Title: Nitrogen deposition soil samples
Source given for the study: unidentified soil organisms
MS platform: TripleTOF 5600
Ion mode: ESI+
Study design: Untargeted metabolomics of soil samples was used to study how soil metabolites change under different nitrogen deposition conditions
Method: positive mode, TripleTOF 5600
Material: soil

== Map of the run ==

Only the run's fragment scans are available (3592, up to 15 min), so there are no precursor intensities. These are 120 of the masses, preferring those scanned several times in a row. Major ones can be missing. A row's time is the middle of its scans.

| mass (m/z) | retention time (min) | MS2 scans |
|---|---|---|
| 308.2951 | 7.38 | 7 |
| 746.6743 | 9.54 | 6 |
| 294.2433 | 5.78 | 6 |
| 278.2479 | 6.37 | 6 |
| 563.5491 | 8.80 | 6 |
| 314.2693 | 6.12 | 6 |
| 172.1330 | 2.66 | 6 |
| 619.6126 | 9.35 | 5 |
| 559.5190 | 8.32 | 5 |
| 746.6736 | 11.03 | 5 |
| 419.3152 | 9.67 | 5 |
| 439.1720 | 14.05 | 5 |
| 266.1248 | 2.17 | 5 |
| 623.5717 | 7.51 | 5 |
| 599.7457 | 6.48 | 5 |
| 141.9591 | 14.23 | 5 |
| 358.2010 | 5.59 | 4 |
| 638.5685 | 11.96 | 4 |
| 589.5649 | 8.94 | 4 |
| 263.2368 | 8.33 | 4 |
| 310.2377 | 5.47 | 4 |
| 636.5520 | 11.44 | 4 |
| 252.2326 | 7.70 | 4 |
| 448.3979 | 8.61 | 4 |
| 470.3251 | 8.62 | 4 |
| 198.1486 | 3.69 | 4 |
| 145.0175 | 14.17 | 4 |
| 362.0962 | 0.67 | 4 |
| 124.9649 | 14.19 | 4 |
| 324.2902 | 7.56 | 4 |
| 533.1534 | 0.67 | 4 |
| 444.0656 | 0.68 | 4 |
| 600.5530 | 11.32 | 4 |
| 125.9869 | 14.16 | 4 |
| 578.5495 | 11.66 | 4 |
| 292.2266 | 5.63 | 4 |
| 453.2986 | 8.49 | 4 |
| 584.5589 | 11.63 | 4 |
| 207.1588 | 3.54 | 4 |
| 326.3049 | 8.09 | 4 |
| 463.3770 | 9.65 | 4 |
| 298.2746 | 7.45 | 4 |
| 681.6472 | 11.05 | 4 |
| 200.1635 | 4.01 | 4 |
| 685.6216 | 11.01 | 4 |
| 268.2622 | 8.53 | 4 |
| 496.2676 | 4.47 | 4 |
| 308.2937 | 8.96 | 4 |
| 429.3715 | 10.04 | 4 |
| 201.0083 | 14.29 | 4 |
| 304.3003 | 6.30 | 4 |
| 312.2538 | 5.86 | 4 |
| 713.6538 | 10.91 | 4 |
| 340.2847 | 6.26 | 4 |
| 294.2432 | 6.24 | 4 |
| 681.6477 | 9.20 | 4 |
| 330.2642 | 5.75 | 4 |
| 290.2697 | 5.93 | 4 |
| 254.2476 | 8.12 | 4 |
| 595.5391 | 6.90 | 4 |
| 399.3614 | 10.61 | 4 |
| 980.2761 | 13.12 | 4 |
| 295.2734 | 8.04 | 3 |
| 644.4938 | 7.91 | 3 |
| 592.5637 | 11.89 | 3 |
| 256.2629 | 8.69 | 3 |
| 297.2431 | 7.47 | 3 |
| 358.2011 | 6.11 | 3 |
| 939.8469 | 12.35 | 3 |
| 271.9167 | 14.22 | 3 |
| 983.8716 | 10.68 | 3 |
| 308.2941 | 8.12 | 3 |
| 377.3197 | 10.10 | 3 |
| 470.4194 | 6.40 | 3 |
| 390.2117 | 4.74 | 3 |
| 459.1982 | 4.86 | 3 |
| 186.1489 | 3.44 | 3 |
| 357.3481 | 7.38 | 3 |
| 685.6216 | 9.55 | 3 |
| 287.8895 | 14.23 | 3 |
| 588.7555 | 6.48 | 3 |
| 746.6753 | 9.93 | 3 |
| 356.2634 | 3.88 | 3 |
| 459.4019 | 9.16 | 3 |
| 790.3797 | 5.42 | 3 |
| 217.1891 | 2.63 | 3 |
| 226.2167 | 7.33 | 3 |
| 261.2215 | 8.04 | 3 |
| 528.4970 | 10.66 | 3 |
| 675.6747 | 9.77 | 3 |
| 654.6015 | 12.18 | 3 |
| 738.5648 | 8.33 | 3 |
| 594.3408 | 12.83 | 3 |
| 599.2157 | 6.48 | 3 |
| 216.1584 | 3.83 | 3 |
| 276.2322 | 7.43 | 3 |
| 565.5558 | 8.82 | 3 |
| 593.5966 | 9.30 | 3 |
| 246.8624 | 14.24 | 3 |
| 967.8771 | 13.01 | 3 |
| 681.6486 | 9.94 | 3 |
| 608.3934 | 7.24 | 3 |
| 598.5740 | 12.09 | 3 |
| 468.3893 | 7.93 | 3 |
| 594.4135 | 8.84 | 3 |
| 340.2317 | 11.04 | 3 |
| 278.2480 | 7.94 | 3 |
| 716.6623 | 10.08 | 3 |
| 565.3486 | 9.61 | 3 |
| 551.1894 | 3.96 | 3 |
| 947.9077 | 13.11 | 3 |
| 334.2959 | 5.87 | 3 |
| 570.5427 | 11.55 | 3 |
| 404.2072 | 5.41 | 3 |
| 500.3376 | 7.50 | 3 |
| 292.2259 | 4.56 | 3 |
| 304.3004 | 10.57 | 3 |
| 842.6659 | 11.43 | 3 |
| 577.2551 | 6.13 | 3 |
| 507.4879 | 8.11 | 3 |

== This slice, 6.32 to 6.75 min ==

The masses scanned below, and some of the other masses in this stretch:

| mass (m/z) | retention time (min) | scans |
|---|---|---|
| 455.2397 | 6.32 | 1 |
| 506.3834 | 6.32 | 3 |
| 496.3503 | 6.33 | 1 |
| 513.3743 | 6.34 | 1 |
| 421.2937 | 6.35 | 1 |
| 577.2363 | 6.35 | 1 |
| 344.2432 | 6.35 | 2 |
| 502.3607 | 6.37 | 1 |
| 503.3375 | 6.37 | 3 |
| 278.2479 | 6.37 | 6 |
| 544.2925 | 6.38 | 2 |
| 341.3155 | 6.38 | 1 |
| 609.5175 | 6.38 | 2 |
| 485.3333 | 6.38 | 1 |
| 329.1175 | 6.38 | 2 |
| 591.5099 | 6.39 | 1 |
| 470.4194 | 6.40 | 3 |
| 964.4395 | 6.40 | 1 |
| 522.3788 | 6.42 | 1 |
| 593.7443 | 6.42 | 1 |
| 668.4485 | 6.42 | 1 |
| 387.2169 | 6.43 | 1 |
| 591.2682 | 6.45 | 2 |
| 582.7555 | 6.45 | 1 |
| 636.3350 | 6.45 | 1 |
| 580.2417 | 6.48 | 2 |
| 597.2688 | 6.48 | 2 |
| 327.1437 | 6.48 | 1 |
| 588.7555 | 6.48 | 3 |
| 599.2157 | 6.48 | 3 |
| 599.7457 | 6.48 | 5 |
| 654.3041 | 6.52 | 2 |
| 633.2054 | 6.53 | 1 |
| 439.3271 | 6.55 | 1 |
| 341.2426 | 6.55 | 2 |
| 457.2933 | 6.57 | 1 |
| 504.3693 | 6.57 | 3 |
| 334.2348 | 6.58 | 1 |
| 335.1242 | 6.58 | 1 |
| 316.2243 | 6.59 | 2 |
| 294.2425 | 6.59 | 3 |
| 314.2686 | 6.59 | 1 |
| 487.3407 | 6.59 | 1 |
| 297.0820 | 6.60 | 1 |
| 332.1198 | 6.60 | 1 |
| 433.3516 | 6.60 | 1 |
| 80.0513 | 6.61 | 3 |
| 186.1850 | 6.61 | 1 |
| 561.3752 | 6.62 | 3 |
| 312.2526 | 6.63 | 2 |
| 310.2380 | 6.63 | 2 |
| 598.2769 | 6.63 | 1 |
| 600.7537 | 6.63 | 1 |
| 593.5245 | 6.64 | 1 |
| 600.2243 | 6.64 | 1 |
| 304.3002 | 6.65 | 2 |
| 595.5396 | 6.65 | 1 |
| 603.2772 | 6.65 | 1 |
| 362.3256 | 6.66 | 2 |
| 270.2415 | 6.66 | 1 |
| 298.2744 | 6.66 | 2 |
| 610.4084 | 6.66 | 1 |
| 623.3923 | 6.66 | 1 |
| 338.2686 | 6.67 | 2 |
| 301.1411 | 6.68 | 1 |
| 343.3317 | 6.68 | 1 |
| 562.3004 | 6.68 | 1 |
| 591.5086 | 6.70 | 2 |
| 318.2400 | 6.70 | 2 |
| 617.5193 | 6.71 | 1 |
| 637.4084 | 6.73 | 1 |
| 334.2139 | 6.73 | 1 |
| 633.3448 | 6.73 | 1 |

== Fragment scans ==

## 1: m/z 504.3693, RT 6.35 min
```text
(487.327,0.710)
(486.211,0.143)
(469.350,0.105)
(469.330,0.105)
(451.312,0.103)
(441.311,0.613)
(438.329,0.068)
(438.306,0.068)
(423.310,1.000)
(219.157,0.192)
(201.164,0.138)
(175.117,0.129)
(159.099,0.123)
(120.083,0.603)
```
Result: Best ion formula, uncertain: C30H50NO5+. A better scan would help confirm this.

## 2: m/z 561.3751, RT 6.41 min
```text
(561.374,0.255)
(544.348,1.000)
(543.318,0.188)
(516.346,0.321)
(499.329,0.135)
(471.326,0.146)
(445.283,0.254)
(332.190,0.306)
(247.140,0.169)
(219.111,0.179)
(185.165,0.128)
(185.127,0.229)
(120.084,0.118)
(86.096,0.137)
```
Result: Best ion formula, uncertain: C29H49N6O5+. Class: Carboxylic acids and derivatives.
Peak formulas, by exact mass: 86.096 C5H12N+ | 185.165 C10H21N2O+ | 247.140 C9H19N4O4+ | 332.190 C13H26N5O5+ | 445.283 C24H37N4O4+ (loss of C5H12N2O) | 499.329 C28H43N4O4+ (loss of CH6N2O) | 544.348 C29H46N5O5+ (loss of NH3) | 561.374 C29H49N6O5+ precursor

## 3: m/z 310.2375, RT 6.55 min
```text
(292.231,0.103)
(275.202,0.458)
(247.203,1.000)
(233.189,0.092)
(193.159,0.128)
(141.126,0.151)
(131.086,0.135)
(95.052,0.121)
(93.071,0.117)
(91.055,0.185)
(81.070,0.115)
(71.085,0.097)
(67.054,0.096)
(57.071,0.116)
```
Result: Ion formula C18H32NO3+; adduct and structure open.
Peak formulas, by exact mass: 57.071 C4H9+ | 67.054 C5H7+ | 71.085 C5H11+ | 81.070 C6H9+ | 91.055 C7H7+ | 93.071 C7H9+ | 131.086 C10H11+ | 141.126 C9H17O+ (loss of C9H15NO2) | 193.159 C13H21O+ (loss of C5H11NO2) | 233.189 C16H25O+ (loss of C2H7NO2) | 275.202 C18H27O2+ (loss of H2O + NH3)

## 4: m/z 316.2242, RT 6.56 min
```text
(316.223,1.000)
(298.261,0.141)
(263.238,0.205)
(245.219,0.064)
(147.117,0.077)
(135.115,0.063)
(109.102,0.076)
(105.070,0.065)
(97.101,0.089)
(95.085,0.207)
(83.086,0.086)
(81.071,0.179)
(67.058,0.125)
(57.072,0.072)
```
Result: Ion formula C18H31NNaO2+; adduct and structure open. This ion alone may not settle the call.
Peak formulas, by exact mass: 81.071 C6H9+ | 83.086 C6H11+ | 97.101 C7H13+ | 105.070 C8H9+ | 109.102 C8H13+ | 147.117 C11H15+ (loss of C7H16NNaO2) | 263.238 C18H31O+ (loss of NNaO) | 316.223 C18H31NNaO2+ precursor

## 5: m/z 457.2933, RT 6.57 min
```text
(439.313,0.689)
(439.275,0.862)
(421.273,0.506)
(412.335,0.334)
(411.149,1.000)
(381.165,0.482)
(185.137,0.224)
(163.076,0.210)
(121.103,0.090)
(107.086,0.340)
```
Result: Mass differences fit 2 H2O to 421.273. Fragments with one fitting formula: 107.086 C8H11+. No confident formula. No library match.

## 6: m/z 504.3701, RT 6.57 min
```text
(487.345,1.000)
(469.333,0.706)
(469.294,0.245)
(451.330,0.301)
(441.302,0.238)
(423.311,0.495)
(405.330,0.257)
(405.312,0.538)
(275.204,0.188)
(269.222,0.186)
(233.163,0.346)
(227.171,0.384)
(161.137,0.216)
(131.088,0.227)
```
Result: Best ion formula, uncertain: C30H50NO5+.
Peak formulas, by exact mass: 405.312 C29H41O+ | 423.311 C25H43O5+ (loss of C5H7N) | 441.302 C28H41O4+ | 469.333 C30H45O4+ (loss of H2O + NH3) | 487.345 C30H47O5+ (loss of NH3)

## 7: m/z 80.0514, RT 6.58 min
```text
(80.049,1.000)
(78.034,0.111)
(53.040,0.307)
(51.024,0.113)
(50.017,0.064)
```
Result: Ion formula C5H6N+; adduct and structure open.

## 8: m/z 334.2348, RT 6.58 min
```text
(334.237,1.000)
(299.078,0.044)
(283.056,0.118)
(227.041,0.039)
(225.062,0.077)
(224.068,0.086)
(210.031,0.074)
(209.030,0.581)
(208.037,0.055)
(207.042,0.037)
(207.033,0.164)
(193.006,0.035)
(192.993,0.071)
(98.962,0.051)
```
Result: Best ion formula, uncertain: C18H33NNaO3+. This ion alone may not settle the call.

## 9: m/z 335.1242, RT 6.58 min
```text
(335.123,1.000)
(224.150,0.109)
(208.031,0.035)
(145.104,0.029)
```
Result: Ion formula C19H20NaO4+; adduct and structure open. This ion alone may not settle the call.

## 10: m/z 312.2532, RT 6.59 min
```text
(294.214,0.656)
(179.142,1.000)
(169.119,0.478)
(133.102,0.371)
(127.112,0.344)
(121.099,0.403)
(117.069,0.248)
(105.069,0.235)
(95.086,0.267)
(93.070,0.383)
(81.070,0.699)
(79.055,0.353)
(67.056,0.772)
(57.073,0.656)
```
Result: Ion formula C18H34NO3+; adduct and structure open. A better scan would help confirm this.
Peak formulas, by exact mass: 79.055 C6H7+ | 81.070 C6H9+ | 93.070 C7H9+ | 95.086 C7H11+ | 105.069 C8H9+ | 117.069 C9H9+ | 127.112 C8H15O+ (loss of C10H19NO2) | 133.102 C10H13+ | 179.142 C12H19O+ (loss of C6H15NO2)

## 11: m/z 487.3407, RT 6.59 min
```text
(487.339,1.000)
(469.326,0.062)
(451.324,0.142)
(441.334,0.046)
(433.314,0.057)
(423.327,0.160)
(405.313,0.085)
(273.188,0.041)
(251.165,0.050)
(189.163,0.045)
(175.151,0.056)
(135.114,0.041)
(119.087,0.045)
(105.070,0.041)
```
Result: Ion formula C30H47O5+; adduct and structure open.
Peak formulas, by exact mass: 105.070 C8H9+ | 189.163 C14H21+ | 251.165 C15H23O3+ | 273.188 C18H25O2+ | 405.313 C29H41O+ | 423.327 C29H43O2+ (loss of CH2O2 + H2O) | 433.314 C30H41O2+ (loss of 3 H2O) | 441.334 C29H45O3+ (loss of CH2O2) | 451.324 C30H43O3+ (loss of 2 H2O) | 487.339 C30H47O5+ precursor
Structure candidates for C30H46O5 [M+H]+, most likely first: 2alpha,19alpha-Dihydroxy-3-oxo-urs-12-en-28-oic acid, CC1CCC2(C(=O)O)CCC3(C)C(=CCC4C5(C)CC(O)C(=O)C(C)(C)C5CCC43C)C2C1(C)O 14% | Quillaic acid, CC1(C)CCC2(C(=O)O)C(O)CC3(C)C(=CCC4C5(C)CCC(O)C(C)(C=O)C5CCC43C)C2C1 4% | none of these 82%

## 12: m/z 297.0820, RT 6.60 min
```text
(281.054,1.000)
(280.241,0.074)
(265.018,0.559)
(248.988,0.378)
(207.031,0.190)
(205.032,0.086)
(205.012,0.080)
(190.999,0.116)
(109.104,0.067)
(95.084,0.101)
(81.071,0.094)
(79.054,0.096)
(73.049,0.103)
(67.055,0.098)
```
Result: Likely siloxane background ion.

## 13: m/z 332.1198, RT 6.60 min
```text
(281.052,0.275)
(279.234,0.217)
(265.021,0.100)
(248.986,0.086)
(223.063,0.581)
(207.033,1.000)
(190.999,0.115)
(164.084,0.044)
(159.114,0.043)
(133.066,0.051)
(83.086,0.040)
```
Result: Likely siloxane background ion.

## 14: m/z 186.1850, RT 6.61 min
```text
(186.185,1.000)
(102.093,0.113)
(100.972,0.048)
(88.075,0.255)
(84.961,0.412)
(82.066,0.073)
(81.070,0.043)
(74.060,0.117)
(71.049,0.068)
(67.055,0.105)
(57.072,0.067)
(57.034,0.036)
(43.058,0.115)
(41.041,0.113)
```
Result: Ion formula C11H24NO+; adduct and structure open.

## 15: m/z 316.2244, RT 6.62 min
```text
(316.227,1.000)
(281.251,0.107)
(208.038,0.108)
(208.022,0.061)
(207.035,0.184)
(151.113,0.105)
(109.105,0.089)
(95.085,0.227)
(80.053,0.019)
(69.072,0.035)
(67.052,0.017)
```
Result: Ion formula C18H31NNaO2+; adduct and structure open. This ion alone may not settle the call.

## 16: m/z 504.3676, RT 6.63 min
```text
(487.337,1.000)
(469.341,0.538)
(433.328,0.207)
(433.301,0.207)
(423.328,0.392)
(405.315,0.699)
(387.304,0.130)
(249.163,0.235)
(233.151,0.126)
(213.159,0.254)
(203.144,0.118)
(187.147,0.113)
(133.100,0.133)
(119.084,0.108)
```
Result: Best ion formula, uncertain: C30H50NO5+.

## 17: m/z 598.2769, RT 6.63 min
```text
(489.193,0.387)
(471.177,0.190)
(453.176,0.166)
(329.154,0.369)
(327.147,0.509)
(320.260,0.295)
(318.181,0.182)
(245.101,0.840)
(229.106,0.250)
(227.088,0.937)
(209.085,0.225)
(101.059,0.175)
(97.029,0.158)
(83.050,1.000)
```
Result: Fragments with one fitting formula: 83.050 C5H7O+. Candidate ion formulas, none certain: C29H45NO10P+ 0.19. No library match.

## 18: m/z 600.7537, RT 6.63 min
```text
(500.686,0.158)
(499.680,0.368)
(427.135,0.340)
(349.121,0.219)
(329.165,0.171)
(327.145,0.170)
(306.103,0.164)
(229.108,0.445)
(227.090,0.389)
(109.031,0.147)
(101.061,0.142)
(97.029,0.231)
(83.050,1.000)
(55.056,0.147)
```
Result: Fragments with one fitting formula: 83.050 C5H7O+, 55.056 C4H7+. No confident formula. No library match.

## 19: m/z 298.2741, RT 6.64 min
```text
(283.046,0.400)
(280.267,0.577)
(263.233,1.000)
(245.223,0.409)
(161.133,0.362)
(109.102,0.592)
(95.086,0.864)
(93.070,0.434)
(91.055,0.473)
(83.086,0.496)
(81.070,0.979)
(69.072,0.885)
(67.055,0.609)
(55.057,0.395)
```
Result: Ion C18H36NO2+, likely [M+H]+ of C18H35NO2; structure open. Class: Fatty Acyls.
Peak formulas, by exact mass: 67.055 C5H7+ | 81.070 C6H9+ | 83.086 C6H11+ | 91.055 C7H7+ | 93.070 C7H9+ | 95.086 C7H11+ | 109.102 C8H13+ (loss of C10H23NO2) | 161.133 C12H17+

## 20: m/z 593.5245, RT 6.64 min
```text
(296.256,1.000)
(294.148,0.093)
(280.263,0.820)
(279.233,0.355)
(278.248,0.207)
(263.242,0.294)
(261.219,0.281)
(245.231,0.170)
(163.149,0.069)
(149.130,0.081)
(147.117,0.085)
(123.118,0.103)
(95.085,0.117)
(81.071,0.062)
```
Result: Fragments with one fitting formula: 163.149 C12H19+, 147.117 C11H15+, 123.118 C9H15+, 81.071 C6H9+. No confident formula. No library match.

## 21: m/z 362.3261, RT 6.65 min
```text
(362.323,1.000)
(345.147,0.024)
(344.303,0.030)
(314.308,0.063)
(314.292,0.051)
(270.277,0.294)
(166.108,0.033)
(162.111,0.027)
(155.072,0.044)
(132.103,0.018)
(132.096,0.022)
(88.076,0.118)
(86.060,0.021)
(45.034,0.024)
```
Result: Candidate ion formulas, none certain: C20H44NO4+ 0.52. If C20H44NO4+: assigned ions: 314.308 C19H40NO2+, 270.277 C17H36NO+, 166.108 C6H16NO4+, 162.111 C7H16NO3+, 45.034 C2H5O+. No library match.

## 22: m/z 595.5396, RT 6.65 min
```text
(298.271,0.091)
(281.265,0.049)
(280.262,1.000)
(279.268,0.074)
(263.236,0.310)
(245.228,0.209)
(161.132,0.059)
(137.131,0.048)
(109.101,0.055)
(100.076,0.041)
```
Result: Comes out with scan 19, and together they fit one molecule, C18H35NO2, as [M+H]+ there and [2M+H]+ here. So this ion is probably C36H71N2O4+.
Peak formulas, by exact mass: 100.076 C5H10NO+ | 109.101 C8H13+ | 137.131 C10H17+ | 161.132 C12H17+ | 245.228 C18H29+ | 263.236 C18H31O+ | 279.268 C19H35O+ | 280.262 C18H34NO+

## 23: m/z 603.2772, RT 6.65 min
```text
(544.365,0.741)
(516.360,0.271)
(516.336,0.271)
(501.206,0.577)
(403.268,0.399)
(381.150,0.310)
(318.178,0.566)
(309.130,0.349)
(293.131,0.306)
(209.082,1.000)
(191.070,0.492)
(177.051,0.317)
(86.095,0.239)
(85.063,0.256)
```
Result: Fragments with one fitting formula: 86.095 C5H12N+. Commonly read as 86.095 (leucine or isoleucine immonium), though other structures fit. No confident formula. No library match.

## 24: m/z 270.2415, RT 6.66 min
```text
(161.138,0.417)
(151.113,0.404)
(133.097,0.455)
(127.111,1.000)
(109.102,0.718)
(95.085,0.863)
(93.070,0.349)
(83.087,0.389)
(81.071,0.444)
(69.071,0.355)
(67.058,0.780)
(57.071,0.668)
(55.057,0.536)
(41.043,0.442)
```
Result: Fragments with one fitting formula: 109.102 C8H13+, 83.087 C6H11+, 81.071 C6H9+, 57.071 C4H9+. No confident formula. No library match.

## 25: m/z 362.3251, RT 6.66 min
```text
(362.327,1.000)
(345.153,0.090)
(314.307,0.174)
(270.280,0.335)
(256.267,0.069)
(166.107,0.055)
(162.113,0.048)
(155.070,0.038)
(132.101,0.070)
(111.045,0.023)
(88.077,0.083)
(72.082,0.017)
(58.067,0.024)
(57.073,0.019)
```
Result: Ion formula C20H44NO4+; adduct and structure open.
Peak formulas, by exact mass: 72.082 C4H10N+ | 88.077 C4H10NO+ | 111.045 C6H7O2+ | 132.101 C6H14NO2+ | 162.113 C7H16NO3+ | 166.107 C6H16NO4+ (loss of C14H28) | 270.280 C17H36NO+ (loss of C3H8O3) | 314.307 C19H40NO2+ (loss of CH4O2) | 362.327 C20H44NO4+ precursor

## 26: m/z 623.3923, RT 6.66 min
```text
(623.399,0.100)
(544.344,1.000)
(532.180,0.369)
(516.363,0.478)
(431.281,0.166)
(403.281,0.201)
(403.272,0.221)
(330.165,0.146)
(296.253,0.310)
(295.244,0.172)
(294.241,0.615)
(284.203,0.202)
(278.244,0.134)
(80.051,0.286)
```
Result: Fragments with one fitting formula: 80.051 C5H6N+. No confident formula. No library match.

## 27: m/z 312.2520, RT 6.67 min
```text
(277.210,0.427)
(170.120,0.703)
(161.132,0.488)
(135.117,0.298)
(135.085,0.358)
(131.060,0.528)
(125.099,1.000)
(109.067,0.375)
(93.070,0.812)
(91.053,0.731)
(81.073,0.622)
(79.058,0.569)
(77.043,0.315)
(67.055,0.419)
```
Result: Ion formula C18H34NO3+; adduct and structure open. A better scan would help confirm this. Much of the strong signal is not assigned to this ion.

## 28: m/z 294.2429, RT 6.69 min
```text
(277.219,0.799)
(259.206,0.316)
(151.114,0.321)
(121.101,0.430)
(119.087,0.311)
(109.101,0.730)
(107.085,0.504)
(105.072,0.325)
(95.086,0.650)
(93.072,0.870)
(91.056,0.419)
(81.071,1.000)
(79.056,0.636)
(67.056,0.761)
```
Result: Ion formula C18H32NO2+; adduct and structure open. A better scan would help confirm this.

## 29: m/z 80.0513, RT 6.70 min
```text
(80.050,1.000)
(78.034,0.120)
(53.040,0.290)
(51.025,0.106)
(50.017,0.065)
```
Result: Ion formula C5H6N+; adduct and structure open.

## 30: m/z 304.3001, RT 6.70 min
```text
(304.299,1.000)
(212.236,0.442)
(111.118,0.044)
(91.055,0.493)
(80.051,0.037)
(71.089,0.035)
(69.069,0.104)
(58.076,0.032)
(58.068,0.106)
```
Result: Ion formula C21H38N+; adduct and structure open. Class: Benzene and substituted derivatives.
Peak formulas, by exact mass: 69.069 C5H9+ | 80.051 C5H6N+ | 91.055 C7H7+ | 111.118 C8H15+ (loss of C13H23N) | 212.236 C14H30N+ (loss of C7H8) | 304.299 C21H38N+ precursor

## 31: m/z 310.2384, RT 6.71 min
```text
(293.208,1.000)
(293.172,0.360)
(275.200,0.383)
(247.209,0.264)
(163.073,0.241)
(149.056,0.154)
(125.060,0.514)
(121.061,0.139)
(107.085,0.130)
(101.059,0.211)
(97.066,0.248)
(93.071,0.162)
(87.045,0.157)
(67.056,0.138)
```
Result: Best ion formula, uncertain: C18H32NO3+.

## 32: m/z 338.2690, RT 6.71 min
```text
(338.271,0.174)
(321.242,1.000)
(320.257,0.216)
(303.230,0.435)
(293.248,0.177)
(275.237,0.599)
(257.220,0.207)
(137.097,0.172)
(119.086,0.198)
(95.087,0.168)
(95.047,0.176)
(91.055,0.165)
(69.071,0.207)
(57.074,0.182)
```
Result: Ion formula C20H36NO3+; adduct and structure open. A better scan would help confirm this.
Peak formulas, by exact mass: 69.071 C5H9+ | 91.055 C7H7+ | 95.087 C7H11+ | 119.086 C9H11+ | 137.097 C9H13O+ | 275.237 C19H31O+ (loss of CH5NO2) | 293.248 C19H33O2+ (loss of CH3NO) | 303.230 C20H31O2+ (loss of H2O + NH3) | 320.257 C20H34NO2+ (loss of H2O) | 321.242 C20H33O3+ (loss of NH3) | 338.271 C20H36NO3+ precursor

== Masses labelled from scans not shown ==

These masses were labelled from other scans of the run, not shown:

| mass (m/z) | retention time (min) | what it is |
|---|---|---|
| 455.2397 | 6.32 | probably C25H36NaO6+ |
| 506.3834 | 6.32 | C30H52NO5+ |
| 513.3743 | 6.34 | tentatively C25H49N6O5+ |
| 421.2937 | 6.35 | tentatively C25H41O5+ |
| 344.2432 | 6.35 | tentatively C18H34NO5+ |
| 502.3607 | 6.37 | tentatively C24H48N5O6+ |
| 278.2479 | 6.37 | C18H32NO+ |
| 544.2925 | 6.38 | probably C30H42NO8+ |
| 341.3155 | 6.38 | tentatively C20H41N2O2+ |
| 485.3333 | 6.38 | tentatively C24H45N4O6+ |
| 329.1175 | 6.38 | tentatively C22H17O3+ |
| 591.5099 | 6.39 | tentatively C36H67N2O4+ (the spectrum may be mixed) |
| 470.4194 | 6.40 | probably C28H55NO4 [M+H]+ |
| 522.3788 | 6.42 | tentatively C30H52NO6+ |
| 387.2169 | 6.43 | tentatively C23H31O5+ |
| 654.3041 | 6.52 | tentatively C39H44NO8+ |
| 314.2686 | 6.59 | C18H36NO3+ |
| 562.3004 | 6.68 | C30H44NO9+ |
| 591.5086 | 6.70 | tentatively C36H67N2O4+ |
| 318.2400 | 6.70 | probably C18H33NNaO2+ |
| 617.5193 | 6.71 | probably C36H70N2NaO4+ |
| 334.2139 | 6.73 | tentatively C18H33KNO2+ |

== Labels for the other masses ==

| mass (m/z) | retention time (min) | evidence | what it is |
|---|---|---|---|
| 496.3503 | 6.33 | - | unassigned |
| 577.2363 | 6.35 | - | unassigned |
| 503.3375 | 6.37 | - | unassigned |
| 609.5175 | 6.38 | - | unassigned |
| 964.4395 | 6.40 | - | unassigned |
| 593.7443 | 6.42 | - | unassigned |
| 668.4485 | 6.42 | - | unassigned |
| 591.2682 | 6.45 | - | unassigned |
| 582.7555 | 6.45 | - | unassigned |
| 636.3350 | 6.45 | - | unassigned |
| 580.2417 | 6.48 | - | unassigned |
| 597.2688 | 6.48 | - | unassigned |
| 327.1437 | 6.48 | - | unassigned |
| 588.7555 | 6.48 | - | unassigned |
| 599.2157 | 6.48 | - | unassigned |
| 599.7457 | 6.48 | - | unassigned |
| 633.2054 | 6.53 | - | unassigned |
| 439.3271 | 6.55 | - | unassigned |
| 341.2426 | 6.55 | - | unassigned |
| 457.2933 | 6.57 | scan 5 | unassigned |
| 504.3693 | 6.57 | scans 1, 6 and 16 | tentatively C30H50NO5+ |
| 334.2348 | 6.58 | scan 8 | tentatively C18H33NNaO3+ |
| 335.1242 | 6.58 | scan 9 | probably C19H20NaO4+ |
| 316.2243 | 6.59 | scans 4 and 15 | probably C18H31NNaO2+ |
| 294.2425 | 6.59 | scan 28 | probably C18H32NO2+ |
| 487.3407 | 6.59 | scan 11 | C30H47O5+ |
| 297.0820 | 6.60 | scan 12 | probably a siloxane background ion |
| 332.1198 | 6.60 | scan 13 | probably a siloxane background ion |
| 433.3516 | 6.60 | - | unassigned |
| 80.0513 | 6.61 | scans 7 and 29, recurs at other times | probably C5H6N+ (perhaps background, or a peak's tail) |
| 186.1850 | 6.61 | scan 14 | probably C11H24NO+ |
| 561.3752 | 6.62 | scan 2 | tentatively C29H49N6O5+ |
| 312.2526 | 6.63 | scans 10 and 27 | probably C18H34NO3+ |
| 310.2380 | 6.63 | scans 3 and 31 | C18H32NO3+ |
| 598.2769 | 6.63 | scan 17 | unassigned |
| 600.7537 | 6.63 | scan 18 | unassigned |
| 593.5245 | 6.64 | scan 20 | unassigned |
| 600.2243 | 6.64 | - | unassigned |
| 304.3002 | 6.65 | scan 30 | C21H38N+ |
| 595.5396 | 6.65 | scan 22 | tentatively C36H71N2O4+ |
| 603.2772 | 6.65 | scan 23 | unassigned |
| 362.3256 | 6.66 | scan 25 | C20H44NO4+ |
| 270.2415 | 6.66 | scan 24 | unassigned |
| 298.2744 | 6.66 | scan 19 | probably C18H35NO2 [M+H]+ |
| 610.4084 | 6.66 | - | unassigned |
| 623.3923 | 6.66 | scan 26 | unassigned |
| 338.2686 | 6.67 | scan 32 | probably C20H36NO3+ |
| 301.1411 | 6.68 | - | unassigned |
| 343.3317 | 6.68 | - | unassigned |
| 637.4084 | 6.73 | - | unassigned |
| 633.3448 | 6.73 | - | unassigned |